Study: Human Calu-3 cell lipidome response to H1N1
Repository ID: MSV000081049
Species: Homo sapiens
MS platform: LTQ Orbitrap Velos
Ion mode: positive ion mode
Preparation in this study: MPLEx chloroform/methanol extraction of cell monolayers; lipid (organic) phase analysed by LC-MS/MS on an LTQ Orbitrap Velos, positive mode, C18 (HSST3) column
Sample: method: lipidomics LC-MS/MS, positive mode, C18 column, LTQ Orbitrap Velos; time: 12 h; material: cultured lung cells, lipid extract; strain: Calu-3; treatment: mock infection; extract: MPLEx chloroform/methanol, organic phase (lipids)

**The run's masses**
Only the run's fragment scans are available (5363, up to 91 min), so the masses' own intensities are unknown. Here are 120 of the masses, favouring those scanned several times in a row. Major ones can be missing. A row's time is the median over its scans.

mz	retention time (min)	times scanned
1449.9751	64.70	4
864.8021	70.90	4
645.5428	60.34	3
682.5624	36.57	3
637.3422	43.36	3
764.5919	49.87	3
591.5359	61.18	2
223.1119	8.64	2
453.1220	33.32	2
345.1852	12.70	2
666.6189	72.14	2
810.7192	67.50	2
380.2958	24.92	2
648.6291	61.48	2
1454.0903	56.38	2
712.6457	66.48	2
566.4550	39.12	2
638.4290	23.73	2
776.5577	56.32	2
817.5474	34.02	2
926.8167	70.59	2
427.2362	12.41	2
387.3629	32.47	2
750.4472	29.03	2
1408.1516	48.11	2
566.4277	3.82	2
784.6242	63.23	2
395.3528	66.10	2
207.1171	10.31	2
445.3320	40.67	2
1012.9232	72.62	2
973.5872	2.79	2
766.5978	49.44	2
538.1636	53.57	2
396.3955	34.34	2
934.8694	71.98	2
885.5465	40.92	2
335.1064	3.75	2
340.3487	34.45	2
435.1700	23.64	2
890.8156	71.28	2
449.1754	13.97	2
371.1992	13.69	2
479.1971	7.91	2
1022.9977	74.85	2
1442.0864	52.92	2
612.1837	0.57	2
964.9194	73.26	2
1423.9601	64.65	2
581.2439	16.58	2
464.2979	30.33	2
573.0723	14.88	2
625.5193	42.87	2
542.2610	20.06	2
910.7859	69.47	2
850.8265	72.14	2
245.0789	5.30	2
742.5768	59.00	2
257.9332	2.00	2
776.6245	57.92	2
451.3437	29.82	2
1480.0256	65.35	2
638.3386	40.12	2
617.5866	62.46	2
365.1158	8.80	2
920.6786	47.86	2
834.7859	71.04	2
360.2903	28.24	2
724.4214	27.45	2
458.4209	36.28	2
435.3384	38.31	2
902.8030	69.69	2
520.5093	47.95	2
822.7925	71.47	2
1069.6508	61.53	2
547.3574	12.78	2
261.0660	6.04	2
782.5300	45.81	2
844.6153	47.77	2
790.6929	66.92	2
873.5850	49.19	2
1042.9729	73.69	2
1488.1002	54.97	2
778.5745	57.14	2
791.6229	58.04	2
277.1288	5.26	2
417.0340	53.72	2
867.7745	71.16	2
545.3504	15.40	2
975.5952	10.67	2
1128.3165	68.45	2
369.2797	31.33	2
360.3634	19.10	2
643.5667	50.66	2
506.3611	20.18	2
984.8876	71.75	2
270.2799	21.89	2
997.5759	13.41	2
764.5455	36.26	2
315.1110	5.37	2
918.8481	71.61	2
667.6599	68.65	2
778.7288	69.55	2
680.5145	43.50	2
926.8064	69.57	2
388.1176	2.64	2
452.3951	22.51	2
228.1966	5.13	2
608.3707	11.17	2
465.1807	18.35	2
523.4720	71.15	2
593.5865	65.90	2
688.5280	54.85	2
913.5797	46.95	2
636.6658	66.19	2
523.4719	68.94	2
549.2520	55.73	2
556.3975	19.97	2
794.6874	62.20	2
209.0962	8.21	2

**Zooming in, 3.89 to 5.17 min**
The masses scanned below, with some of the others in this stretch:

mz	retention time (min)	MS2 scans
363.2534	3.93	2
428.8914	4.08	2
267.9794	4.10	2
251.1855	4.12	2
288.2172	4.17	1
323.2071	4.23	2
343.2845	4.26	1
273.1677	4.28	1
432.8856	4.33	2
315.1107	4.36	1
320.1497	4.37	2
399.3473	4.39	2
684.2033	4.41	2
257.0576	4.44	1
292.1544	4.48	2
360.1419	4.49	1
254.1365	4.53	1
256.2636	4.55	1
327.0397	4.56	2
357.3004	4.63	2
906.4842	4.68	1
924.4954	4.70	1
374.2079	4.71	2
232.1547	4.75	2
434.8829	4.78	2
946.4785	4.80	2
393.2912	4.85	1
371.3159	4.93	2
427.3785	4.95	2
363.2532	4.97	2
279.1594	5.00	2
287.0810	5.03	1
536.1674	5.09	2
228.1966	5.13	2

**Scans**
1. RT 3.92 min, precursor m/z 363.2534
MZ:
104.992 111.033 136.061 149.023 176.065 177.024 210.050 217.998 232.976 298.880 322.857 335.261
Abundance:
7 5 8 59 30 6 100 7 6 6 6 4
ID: Best ion formula, uncertain: C22H35O4+. Some main peaks are unassigned, so the spectrum may be mixed.

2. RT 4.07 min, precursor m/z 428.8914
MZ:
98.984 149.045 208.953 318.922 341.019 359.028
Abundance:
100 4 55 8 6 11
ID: The ion is C9H16Cl6O4P+.

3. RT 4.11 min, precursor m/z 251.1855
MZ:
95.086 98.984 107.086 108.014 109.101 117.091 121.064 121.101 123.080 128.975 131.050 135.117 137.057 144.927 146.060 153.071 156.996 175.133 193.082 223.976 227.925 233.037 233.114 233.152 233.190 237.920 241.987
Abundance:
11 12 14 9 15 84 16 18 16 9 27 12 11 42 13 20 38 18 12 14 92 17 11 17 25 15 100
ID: Ion C12H27O5+, likely [M+H]+ of C12H26O5; structure open.

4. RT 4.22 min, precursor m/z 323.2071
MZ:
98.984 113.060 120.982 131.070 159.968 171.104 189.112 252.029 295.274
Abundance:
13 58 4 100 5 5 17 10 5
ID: Candidate ion formulas, none certain: C15H31O7+, score 0.40. Small ions: 131.070 C6H11O3+, 113.060 C6H9O2+.

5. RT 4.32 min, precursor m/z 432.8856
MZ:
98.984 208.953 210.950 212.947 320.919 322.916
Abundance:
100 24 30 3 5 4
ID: Reads as inorganic or metal-containing ion.

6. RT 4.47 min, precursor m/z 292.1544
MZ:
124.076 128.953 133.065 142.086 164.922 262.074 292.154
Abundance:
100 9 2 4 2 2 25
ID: Best ion formula, uncertain: C16H22NO4+.
Peak formulas, by exact mass:
124.076 C7H10NO+ (loss of C9H12O3)
142.086 C7H12NO2+ (loss of C9H10O2)
292.154 C16H22NO4+ (precursor)

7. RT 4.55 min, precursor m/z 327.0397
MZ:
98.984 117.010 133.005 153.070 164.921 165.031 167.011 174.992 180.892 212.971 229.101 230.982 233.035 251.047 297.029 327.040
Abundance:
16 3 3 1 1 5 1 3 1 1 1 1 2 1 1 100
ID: Candidate ion formulas, none certain: C16H13ClNaO4+, score 0.11.

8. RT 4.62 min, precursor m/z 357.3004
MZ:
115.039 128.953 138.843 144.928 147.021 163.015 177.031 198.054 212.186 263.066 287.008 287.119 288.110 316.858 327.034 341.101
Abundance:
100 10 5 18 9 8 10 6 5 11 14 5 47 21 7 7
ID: The ion is C21H41O4+. A better scan would help confirm this.

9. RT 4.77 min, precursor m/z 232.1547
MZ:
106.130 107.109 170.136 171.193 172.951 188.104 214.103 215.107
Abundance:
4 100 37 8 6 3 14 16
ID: Best ion formula, uncertain: C11H22NO4+. Some main peaks are unassigned, so the spectrum may be mixed.

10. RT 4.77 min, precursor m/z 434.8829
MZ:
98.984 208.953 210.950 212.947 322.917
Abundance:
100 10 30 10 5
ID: Reads as inorganic or metal-containing ion.

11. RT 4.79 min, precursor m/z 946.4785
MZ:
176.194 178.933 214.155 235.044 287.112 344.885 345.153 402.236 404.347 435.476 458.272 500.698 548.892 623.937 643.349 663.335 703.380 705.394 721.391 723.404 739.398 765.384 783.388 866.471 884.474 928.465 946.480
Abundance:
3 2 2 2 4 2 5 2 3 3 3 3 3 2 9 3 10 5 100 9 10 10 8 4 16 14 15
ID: Tentatively CC1C=CC=CC=CC=CC=CC=CC=CC(OC2OC(C)C(O)C(N)C2O)CC2OC(O)(CC(O)C(O)CCC(O)CC(O)CC(O)CC(=O)OC(C)C(C)C1O)CC(O)C2C(=O)O or a related isomer (C47H73NO17, [M+Na]+). Class: Organooxygen compounds.
Peak formulas, by exact mass:
287.112 C13H19O7+
703.380 C40H56NaO9+
721.391 C40H58NaO10+
765.384 C41H58NaO12+ (loss of C6H15NO5)
928.465 C47H71NNaO16+ (loss of H2O)
946.480 C47H73NNaO17+ (precursor)

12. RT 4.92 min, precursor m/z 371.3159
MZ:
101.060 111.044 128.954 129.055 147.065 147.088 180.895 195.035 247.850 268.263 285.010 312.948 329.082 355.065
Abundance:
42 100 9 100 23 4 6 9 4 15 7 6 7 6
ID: Ion C22H43O4+, likely [M+H]+ of C22H42O4; structure open. Class: Fatty Acyls.
Peak formulas, by exact mass:
101.060 C5H9O2+
111.044 C6H7O2+
129.055 C6H9O3+
147.065 C6H11O4+

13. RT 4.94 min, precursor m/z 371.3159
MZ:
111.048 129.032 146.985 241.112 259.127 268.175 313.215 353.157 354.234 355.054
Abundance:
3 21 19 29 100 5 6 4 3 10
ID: The ion is C22H43O4+. A better scan would help confirm this. Some main peaks are unassigned, so the spectrum may be mixed.

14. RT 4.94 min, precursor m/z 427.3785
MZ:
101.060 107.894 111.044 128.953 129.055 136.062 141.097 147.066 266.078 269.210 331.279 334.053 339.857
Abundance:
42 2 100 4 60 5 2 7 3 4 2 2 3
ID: Ion C26H51O4+, likely [M+H]+ of C26H50O4; structure open. Class: Fatty Acyls.
Peak formulas, by exact mass:
101.060 C5H9O2+
111.044 C6H7O2+
129.055 C6H9O3+
147.066 C6H11O4+
Candidates for C26H50O4 [M+H]+, with the chance of each:
bis(8-methylnonyl) hexanedioate, CC(C)CCCCCCCOC(=O)CCCCC(=O)OCCCCCCCC(C)C 0.21
didecyl hexanedioate, CCCCCCCCCCOC(=O)CCCCC(=O)OCCCCCCCCCC 0.08
bis(5-methyl-2-propan-2-ylhexyl) hexanedioate, CC(C)CCC(COC(=O)CCCCC(=O)OCC(CCC(C)C)C(C)C)C(C)C 0.03
other 0.68

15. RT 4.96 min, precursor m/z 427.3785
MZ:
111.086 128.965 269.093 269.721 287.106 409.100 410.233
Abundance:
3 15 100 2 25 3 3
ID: The ion is C26H51O4+. A better scan would help confirm this. Some main peaks are unassigned, so the spectrum may be mixed.

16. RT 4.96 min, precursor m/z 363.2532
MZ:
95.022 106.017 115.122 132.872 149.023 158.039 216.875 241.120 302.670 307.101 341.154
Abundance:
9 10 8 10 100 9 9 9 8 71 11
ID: Best ion formula, uncertain: C22H35O4+. Class: Benzene and substituted derivatives.
Peak formulas, by exact mass:
149.023 C8H5O3+
Candidates for C22H34O4 [M+H]+, with the chance of each:
Diisoheptyl phthalate, CC(C)CCCCOC(=O)c1ccccc1C(=O)OCCCCC(C)C 0.11
Diheptyl phthalate, CCCCCCCOC(=O)c1ccccc1C(=O)OCCCCCCC 0.05
other 0.84

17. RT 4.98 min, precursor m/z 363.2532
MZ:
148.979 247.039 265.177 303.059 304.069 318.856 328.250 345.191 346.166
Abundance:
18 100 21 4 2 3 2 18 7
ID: Best ion formula, uncertain: C22H35O4+. A better scan would help confirm this. Some main peaks are unassigned, so the spectrum may be mixed.

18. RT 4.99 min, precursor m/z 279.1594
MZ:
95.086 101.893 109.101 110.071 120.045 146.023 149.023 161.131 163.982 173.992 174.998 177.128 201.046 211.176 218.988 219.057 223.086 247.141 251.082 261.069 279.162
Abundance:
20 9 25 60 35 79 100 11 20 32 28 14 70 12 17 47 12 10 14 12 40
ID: Ion C16H23O4+, likely [M+H]+ of C16H22O4; structure open.

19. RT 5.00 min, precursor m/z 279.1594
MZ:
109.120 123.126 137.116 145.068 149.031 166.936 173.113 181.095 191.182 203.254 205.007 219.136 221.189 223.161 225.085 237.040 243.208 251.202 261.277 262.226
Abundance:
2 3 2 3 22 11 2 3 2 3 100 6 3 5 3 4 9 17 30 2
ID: Best ion formula, uncertain: C16H23O4+. A better scan would help confirm this. Some main peaks are unassigned, so the spectrum may be mixed.

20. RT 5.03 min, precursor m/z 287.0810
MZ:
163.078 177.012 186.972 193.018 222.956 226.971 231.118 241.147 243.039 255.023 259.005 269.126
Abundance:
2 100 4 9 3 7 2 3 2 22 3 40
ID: Best ion formula, uncertain: C9H21O6P2+. A better scan would help confirm this. Some main peaks are unassigned, so the spectrum may be mixed.

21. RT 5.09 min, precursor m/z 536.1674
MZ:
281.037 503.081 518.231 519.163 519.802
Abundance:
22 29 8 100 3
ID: Reads as siloxane background ion. A better scan would help confirm this.

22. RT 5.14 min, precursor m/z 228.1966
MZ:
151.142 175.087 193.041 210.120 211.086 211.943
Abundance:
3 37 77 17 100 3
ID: Best ion formula, uncertain: C13H26NO2+. Some main peaks are unassigned, so the spectrum may be mixed.

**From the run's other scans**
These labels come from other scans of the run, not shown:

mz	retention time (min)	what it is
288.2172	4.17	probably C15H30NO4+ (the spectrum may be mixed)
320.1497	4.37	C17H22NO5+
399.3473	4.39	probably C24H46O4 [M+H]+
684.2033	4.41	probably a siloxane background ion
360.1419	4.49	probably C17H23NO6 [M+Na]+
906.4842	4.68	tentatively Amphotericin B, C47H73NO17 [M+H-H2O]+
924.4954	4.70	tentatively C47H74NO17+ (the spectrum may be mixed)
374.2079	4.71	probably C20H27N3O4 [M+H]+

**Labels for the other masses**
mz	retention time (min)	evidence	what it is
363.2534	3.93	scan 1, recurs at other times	tentatively C22H35O4+ (the spectrum may be mixed) (perhaps background, or a peak's tail)
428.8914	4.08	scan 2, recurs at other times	probably C9H16Cl6O4P+ (perhaps background, or a peak's tail)
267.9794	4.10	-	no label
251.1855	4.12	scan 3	probably C12H26O5 [M+H]+
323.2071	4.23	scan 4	no label
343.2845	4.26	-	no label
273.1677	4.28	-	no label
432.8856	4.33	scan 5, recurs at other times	probably an inorganic or metal-containing ion (perhaps background, or a peak's tail)
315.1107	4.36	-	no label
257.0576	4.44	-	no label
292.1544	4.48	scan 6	tentatively C16H22NO4+
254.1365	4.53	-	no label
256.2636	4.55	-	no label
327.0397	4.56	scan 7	no label
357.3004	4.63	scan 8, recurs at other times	probably C21H41O4+ (perhaps background, or a peak's tail)
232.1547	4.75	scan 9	tentatively C11H22NO4+ (the spectrum may be mixed)
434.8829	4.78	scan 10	probably an inorganic or metal-containing ion
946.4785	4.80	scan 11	tentatively CC1C=CC=CC=CC=CC=CC=CC=CC(OC2OC(C)C(O)C(N)C2O)CC2OC(O)(CC(O)C(O)CCC(O)CC(O)CC(O)CC(=O)OC(C)C(C)C1O)CC(O)C2C(=O)O or an isomer, C47H73NO17 [M+Na]+
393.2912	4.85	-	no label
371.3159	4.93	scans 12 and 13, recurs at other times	probably C22H42O4 [M+H]+ (perhaps background, or a peak's tail)
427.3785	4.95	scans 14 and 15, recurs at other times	probably C26H50O4 [M+H]+ (perhaps background, or a peak's tail)
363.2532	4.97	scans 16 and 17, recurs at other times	tentatively C22H35O4+ (perhaps background, or a peak's tail)
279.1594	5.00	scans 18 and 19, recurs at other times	probably C16H22O4 [M+H]+ (perhaps background, or a peak's tail)
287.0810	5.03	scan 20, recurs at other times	tentatively C9H21O6P2+ (the spectrum may be mixed) (perhaps background, or a peak's tail)
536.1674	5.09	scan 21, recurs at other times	probably a siloxane background ion (perhaps background, or a peak's tail)
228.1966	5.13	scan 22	tentatively C13H26NO2+ (the spectrum may be mixed)